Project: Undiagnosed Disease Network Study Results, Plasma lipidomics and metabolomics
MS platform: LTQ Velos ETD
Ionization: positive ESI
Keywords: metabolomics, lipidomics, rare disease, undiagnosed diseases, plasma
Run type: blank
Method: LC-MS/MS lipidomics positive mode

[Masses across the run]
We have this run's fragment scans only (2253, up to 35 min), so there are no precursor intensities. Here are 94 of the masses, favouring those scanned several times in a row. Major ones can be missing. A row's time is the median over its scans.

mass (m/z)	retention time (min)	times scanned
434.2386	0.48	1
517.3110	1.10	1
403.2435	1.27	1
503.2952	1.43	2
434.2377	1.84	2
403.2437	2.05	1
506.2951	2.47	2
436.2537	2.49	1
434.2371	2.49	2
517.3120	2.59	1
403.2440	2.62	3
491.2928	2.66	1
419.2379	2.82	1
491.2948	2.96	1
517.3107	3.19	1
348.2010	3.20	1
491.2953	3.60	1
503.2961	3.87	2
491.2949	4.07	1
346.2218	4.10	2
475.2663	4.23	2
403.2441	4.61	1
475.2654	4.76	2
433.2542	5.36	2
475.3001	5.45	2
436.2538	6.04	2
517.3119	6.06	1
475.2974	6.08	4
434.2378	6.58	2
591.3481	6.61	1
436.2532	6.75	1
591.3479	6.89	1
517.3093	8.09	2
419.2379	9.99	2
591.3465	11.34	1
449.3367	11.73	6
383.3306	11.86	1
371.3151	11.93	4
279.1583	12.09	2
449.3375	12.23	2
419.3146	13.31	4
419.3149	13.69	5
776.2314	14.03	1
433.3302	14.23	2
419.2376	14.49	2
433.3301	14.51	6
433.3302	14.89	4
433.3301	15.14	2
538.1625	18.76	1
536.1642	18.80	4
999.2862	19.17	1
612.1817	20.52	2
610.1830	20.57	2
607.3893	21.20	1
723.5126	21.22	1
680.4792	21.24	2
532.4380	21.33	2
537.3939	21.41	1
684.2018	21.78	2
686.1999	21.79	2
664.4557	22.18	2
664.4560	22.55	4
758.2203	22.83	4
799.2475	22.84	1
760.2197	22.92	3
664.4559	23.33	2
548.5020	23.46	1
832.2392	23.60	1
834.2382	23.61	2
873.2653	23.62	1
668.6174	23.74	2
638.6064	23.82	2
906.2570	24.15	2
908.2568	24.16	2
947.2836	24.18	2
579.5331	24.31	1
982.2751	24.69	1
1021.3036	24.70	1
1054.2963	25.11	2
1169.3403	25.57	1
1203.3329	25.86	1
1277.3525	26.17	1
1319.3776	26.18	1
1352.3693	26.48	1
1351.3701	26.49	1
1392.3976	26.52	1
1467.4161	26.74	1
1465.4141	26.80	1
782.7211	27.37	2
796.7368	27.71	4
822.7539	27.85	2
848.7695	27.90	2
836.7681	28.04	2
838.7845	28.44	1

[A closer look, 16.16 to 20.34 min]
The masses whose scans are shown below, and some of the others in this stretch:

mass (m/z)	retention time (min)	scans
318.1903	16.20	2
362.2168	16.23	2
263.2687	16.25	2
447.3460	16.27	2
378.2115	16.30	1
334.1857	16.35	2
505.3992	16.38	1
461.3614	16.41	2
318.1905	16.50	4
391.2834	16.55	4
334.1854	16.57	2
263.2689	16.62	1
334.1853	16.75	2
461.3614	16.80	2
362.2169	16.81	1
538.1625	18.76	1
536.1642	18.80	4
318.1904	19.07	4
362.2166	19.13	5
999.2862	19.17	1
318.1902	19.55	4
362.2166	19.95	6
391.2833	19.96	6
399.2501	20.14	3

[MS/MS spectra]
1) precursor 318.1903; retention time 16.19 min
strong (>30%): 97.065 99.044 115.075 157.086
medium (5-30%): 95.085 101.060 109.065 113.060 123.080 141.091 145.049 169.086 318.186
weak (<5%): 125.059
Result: Likely formula C15H24O6 ([M+NH4]+, ion C15H28NO6+).
Peak formulas, by exact mass:
- 95.085 C7H11+
- 97.065 C6H9O+
- 99.044 C5H7O2+
- 101.060 C5H9O2+
- 109.065 C7H9O+
- 113.060 C6H9O2+
- 115.075 C6H11O2+
- 123.080 C8H11O+
- 125.059 C7H9O2+
- 141.091 C8H13O2+
- 145.049 C6H9O4+
- 157.086 C8H13O3+
- 169.086 C9H13O3+
Possible structures for C15H24O6 [M+NH4]+ (probability):
- CC=COC1C(C2COC(C)(C)O2)OC2OC(C)(C)OC21, p=11%
- none of these, p=89%

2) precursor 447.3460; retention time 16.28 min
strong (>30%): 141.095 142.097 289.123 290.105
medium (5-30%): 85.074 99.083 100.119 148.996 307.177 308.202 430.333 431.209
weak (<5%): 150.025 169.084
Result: Tentative composition C28H47O4+. A better scan would help confirm this. Much of the strong signal is not assigned to this ion.

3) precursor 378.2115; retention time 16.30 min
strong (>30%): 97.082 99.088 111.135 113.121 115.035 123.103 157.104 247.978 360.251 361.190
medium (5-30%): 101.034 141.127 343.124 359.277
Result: Tentative composition C17H32NO8+. A better scan would help confirm this.

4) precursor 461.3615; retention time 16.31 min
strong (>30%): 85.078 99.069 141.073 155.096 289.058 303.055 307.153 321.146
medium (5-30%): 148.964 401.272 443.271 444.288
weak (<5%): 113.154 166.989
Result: Tentative composition C29H49O4+. A better scan would help confirm this. Much of the strong signal is not assigned to this ion.

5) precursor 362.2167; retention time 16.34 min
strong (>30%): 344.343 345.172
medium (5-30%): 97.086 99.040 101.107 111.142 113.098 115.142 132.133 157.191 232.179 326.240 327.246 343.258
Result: Ion formula C17H32NO7+; adduct and structure open. A better scan would help confirm this.

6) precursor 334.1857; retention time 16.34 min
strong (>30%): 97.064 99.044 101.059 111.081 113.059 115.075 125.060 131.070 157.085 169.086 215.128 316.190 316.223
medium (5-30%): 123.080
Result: Tentative composition C15H28NO7+. This spectrum alone may not be enough to confirm it.
Peak formulas, by exact mass:
- 97.064 C6H9O+
- 99.044 C5H7O2+
- 101.059 C5H9O2+
- 111.081 C7H11O+
- 113.059 C6H9O2+
- 115.075 C6H11O2+
- 123.080 C8H11O+
- 125.060 C7H9O2+
- 131.070 C6H11O3+
- 157.085 C8H13O3+
- 169.086 C9H13O3+
- 215.128 C11H19O4+

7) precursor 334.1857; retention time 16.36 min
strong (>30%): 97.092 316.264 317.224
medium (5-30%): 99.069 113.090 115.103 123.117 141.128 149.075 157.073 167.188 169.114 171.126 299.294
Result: Low-mass fragments fit 123.117 C9H15+.

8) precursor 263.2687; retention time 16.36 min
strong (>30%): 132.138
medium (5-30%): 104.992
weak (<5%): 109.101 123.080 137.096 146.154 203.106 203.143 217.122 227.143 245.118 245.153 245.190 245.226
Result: Tentative composition C14H35N2O2+.
Peak formulas, by exact mass:
- 132.138 C7H18NO+

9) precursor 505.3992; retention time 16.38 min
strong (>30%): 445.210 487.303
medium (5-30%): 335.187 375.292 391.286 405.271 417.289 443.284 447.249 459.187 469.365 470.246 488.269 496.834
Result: Tentative composition C30H53N2O4+. A better scan would help confirm this.

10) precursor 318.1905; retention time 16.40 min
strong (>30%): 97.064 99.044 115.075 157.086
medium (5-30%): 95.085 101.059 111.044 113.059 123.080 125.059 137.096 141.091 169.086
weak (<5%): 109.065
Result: Likely formula C15H24O6 ([M+NH4]+, ion C15H28NO6+).
Peak formulas, by exact mass:
- 95.085 C7H11+
- 97.064 C6H9O+
- 99.044 C5H7O2+
- 101.059 C5H9O2+
- 109.065 C7H9O+
- 111.044 C6H7O2+
- 113.059 C6H9O2+
- 115.075 C6H11O2+
- 123.080 C8H11O+
- 125.059 C7H9O2+
- 137.096 C9H13O+
- 141.091 C8H13O2+
- 157.086 C8H13O3+
- 169.086 C9H13O3+
Possible structures for C15H24O6 [M+NH4]+ (probability):
- CC=COC1C(C2COC(C)(C)O2)OC2OC(C)(C)OC21, p=11%
- none of these, p=89%

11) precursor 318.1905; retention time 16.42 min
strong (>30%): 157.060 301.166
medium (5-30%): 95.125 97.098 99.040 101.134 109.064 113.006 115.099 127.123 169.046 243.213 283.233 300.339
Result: Ion formula C15H28NO6+; adduct and structure open. A better scan would help confirm this.

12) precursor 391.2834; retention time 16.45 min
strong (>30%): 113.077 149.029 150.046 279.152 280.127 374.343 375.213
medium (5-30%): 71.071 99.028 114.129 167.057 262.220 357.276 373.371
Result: Tentative composition C24H39O4+. Much of the strong signal is not assigned to this ion.

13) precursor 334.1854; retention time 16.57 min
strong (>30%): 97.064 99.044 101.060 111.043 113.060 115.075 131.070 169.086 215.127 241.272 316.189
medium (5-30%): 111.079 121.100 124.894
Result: Tentative composition C15H28NO7+. This spectrum alone may not be enough to confirm it.
Peak formulas, by exact mass:
- 97.064 C6H9O+
- 99.044 C5H7O2+
- 101.060 C5H9O2+
- 111.043 C6H7O2+
- 113.060 C6H9O2+
- 115.075 C6H11O2+
- 121.100 C9H13+
- 131.070 C6H11O3+
- 169.086 C9H13O3+
- 215.127 C11H19O4+

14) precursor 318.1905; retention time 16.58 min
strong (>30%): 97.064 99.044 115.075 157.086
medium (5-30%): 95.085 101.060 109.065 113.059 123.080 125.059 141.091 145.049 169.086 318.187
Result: Likely formula C15H24O6 ([M+NH4]+, ion C15H28NO6+).
Peak formulas, by exact mass:
- 95.085 C7H11+
- 97.064 C6H9O+
- 99.044 C5H7O2+
- 101.060 C5H9O2+
- 109.065 C7H9O+
- 113.059 C6H9O2+
- 115.075 C6H11O2+
- 123.080 C8H11O+
- 125.059 C7H9O2+
- 141.091 C8H13O2+
- 145.049 C6H9O4+
- 157.086 C8H13O3+
- 169.086 C9H13O3+
- 318.187 C15H28NO6+ (precursor)
Possible structures for C15H24O6 [M+NH4]+ (probability):
- CC=COC1C(C2COC(C)(C)O2)OC2OC(C)(C)OC21, p=11%
- none of these, p=89%

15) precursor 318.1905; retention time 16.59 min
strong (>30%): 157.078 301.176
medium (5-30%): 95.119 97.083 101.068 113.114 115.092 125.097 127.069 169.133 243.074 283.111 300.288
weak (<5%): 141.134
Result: Ion formula C15H28NO6+; adduct and structure open. A better scan would help confirm this. Much of the strong signal is not assigned to this ion.

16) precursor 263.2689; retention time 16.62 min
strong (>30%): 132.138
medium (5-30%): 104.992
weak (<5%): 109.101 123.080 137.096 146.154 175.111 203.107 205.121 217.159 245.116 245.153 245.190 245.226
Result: Tentative composition C14H35N2O2+.
Peak formulas, by exact mass:
- 132.138 C7H18NO+

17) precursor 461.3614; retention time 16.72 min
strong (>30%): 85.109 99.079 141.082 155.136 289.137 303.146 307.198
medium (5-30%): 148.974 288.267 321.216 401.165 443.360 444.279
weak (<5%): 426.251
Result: Tentative composition C29H49O4+. A better scan would help confirm this. Much of the strong signal is not assigned to this ion.

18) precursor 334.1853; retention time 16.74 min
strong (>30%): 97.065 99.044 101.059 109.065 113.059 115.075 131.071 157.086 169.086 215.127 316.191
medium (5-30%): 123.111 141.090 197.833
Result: Tentative composition C15H28NO7+. This spectrum alone may not be enough to confirm it.
Peak formulas, by exact mass:
- 97.065 C6H9O+
- 99.044 C5H7O2+
- 101.059 C5H9O2+
- 109.065 C7H9O+
- 113.059 C6H9O2+
- 115.075 C6H11O2+
- 131.071 C6H11O3+
- 141.090 C8H13O2+
- 157.086 C8H13O3+
- 169.086 C9H13O3+
- 215.127 C11H19O4+

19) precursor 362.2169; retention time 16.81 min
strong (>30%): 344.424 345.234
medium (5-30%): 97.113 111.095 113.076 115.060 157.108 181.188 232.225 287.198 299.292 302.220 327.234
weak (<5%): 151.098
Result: Ion formula C17H32NO7+; adduct and structure open. A better scan would help confirm this.

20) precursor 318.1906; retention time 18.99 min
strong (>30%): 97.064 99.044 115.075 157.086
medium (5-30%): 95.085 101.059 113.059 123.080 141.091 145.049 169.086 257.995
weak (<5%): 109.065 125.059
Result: Ion formula C15H28NO6+; adduct and structure open.
Peak formulas, by exact mass:
- 95.085 C7H11+
- 97.064 C6H9O+
- 99.044 C5H7O2+
- 101.059 C5H9O2+
- 109.065 C7H9O+
- 113.059 C6H9O2+
- 115.075 C6H11O2+
- 123.080 C8H11O+
- 125.059 C7H9O2+
- 141.091 C8H13O2+
- 145.049 C6H9O4+
- 157.086 C8H13O3+
- 169.086 C9H13O3+

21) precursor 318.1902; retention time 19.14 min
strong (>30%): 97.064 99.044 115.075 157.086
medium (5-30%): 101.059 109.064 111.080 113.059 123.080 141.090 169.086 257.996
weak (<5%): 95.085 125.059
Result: Ion formula C15H28NO6+; adduct and structure open.
Peak formulas, by exact mass:
- 95.085 C7H11+
- 97.064 C6H9O+
- 99.044 C5H7O2+
- 101.059 C5H9O2+
- 109.064 C7H9O+
- 111.080 C7H11O+
- 113.059 C6H9O2+
- 115.075 C6H11O2+
- 123.080 C8H11O+
- 125.059 C7H9O2+
- 141.090 C8H13O2+
- 157.086 C8H13O3+
- 169.086 C9H13O3+

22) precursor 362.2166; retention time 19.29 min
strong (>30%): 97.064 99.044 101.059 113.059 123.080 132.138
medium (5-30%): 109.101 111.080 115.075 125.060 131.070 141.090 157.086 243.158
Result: Ion formula C17H32NO7+; adduct and structure open.
Peak formulas, by exact mass:
- 97.064 C6H9O+
- 99.044 C5H7O2+
- 101.059 C5H9O2+
- 109.101 C8H13+
- 111.080 C7H11O+
- 113.059 C6H9O2+
- 115.075 C6H11O2+
- 123.080 C8H11O+
- 125.060 C7H9O2+
- 131.070 C6H11O3+
- 141.090 C8H13O2+
- 157.086 C8H13O3+
- 243.158 C13H23O4+

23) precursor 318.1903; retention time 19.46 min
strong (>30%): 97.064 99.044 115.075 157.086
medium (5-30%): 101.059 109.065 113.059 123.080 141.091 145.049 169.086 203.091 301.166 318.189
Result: Ion formula C15H28NO6+; adduct and structure open.
Peak formulas, by exact mass:
- 97.064 C6H9O+
- 99.044 C5H7O2+
- 101.059 C5H9O2+
- 109.065 C7H9O+
- 113.059 C6H9O2+
- 115.075 C6H11O2+
- 123.080 C8H11O+
- 141.091 C8H13O2+
- 145.049 C6H9O4+
- 157.086 C8H13O3+
- 169.086 C9H13O3+
- 203.091 C9H15O5+
- 318.189 C15H28NO6+ (precursor)

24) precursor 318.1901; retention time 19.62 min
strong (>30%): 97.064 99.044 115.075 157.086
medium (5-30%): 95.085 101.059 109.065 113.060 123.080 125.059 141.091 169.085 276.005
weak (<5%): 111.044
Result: Ion formula C15H28NO6+; adduct and structure open.
Peak formulas, by exact mass:
- 95.085 C7H11+
- 97.064 C6H9O+
- 99.044 C5H7O2+
- 101.059 C5H9O2+
- 109.065 C7H9O+
- 111.044 C6H7O2+
- 113.060 C6H9O2+
- 115.075 C6H11O2+
- 123.080 C8H11O+
- 125.059 C7H9O2+
- 141.091 C8H13O2+
- 157.086 C8H13O3+
- 169.085 C9H13O3+

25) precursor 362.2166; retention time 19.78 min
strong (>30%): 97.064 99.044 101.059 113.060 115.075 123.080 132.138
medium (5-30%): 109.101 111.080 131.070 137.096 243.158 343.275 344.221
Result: Ion formula C17H32NO7+; adduct and structure open.
Peak formulas, by exact mass:
- 97.064 C6H9O+
- 99.044 C5H7O2+
- 101.059 C5H9O2+
- 109.101 C8H13+
- 111.080 C7H11O+
- 113.060 C6H9O2+
- 115.075 C6H11O2+
- 123.080 C8H11O+
- 131.070 C6H11O3+
- 137.096 C9H13O+
- 243.158 C13H23O4+

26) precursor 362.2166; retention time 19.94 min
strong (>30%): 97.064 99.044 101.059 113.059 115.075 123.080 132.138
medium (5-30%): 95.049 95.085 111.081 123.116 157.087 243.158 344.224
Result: Ion formula C17H32NO7+; adduct and structure open.
Peak formulas, by exact mass:
- 95.049 C6H7O+
- 95.085 C7H11+
- 97.064 C6H9O+
- 99.044 C5H7O2+
- 101.059 C5H9O2+
- 111.081 C7H11O+
- 113.059 C6H9O2+
- 115.075 C6H11O2+
- 123.080 C8H11O+
- 123.116 C9H15+
- 157.087 C8H13O3+
- 243.158 C13H23O4+

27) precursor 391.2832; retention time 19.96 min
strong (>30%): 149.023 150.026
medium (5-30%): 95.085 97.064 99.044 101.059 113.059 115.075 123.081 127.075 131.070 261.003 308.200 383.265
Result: Ion formula C24H39O4+; adduct and structure open. Class: Benzene and substituted derivatives.
Peak formulas, by exact mass:
- 95.085 C7H11+
- 97.064 C6H9O+
- 99.044 C5H7O2+
- 101.059 C5H9O2+
- 113.059 C6H9O2+
- 115.075 C6H11O2+
- 123.081 C8H11O+
- 127.075 C7H11O2+
- 131.070 C6H11O3+
- 149.023 C8H5O3+

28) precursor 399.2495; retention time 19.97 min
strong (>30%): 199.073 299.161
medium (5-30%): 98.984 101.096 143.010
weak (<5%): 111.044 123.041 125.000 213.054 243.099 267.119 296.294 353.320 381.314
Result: C18H39O7P, [M+H]+: Tri(butoxyethyl)phosphate or an isomer (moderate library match). O(CCOCCCC)P(=O)(OCCOCCCC)OCCOCCCC.
Peak formulas, by exact mass:
- 98.984 H4O4P+
- 101.096 C6H13O+
- 125.000 C2H6O4P+
- 143.010 C2H8O5P+
- 199.073 C6H16O5P+
- 243.099 C8H20O6P+
- 299.161 C12H28O6P+

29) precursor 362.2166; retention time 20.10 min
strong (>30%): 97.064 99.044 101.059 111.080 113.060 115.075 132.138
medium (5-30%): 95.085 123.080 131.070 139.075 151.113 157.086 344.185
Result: Ion formula C17H32NO7+; adduct and structure open.
Peak formulas, by exact mass:
- 95.085 C7H11+
- 97.064 C6H9O+
- 99.044 C5H7O2+
- 101.059 C5H9O2+
- 111.080 C7H11O+
- 113.060 C6H9O2+
- 115.075 C6H11O2+
- 123.080 C8H11O+
- 131.070 C6H11O3+
- 139.075 C8H11O2+
- 157.086 C8H13O3+

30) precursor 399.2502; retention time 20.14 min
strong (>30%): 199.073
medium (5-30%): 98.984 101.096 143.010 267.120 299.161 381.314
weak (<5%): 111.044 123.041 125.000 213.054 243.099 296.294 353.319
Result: Formula C18H39O7P, ion [M+H]+. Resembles Tri(butoxyethyl)phosphate (CCCCOCCOP(=O)(OCCOCCCC)OCCOCCCC) but not peak for peak; possibly an isomer.
Peak formulas, by exact mass:
- 98.984 H4O4P+
- 101.096 C6H13O+
- 125.000 C2H6O4P+
- 143.010 C2H8O5P+
- 199.073 C6H16O5P+
- 243.099 C8H20O6P+
- 299.161 C12H28O6P+

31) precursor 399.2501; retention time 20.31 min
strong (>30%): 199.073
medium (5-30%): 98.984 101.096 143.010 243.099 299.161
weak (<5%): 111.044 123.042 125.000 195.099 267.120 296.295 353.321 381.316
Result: [M+H]+ of C18H39O7P. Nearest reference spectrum Tri(butoxyethyl)phosphate, CCCCOCCOP(=O)(OCCOCCCC)OCCOCCCC; the fit is partial, so an isomer is as likely.
Peak formulas, by exact mass:
- 98.984 H4O4P+
- 101.096 C6H13O+
- 125.000 C2H6O4P+
- 143.010 C2H8O5P+
- 199.073 C6H16O5P+
- 243.099 C8H20O6P+
- 299.161 C12H28O6P+

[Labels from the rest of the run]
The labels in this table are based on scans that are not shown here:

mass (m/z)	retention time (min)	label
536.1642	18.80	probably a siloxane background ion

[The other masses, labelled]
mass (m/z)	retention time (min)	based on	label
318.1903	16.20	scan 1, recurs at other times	probably C15H24O6 [M+NH4]+ (perhaps background, or a peak's tail)
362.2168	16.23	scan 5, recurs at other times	probably C17H32NO7+ (perhaps background, or a peak's tail)
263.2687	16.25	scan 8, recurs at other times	tentatively C14H35N2O2+ (perhaps background, or a peak's tail)
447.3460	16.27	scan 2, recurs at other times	tentatively C28H47O4+ (the spectrum may be mixed) (perhaps background, or a peak's tail)
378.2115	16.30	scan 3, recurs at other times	tentatively C17H32NO8+ (perhaps background, or a peak's tail)
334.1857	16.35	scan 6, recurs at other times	tentatively C15H28NO7+ (perhaps background, or a peak's tail)
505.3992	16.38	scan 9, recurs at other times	tentatively C30H53N2O4+ (perhaps background, or a peak's tail)
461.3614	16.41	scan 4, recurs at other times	tentatively C29H49O4+ (the spectrum may be mixed) (perhaps background, or a peak's tail)
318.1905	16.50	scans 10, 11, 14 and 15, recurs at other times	probably C15H24O6 [M+NH4]+ (perhaps background, or a peak's tail)
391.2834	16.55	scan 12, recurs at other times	tentatively C24H39O4+ (the spectrum may be mixed) (perhaps background, or a peak's tail)
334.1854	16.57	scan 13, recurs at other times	tentatively C15H28NO7+ (perhaps background, or a peak's tail)
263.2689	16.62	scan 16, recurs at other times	tentatively C14H35N2O2+ (perhaps background, or a peak's tail)
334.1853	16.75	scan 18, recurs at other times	tentatively C15H28NO7+ (perhaps background, or a peak's tail)
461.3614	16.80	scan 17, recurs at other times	tentatively C29H49O4+ (the spectrum may be mixed) (perhaps background, or a peak's tail)
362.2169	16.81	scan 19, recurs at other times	probably C17H32NO7+ (perhaps background, or a peak's tail)
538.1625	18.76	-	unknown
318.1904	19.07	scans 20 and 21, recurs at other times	C15H28NO6+ (perhaps background, or a peak's tail)
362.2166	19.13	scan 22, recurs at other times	C17H32NO7+ (perhaps background, or a peak's tail)
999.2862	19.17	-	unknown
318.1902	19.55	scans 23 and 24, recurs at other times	C15H28NO6+ (perhaps background, or a peak's tail)
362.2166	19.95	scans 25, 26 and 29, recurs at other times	C17H32NO7+ (perhaps background, or a peak's tail)
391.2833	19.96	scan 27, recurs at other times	C24H39O4+ (perhaps background, or a peak's tail)
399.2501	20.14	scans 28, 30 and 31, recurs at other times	tentatively Tri(butoxyethyl)phosphate or an isomer, C18H39O7P [M+H]+, usually a lab contaminant (perhaps background, or a peak's tail)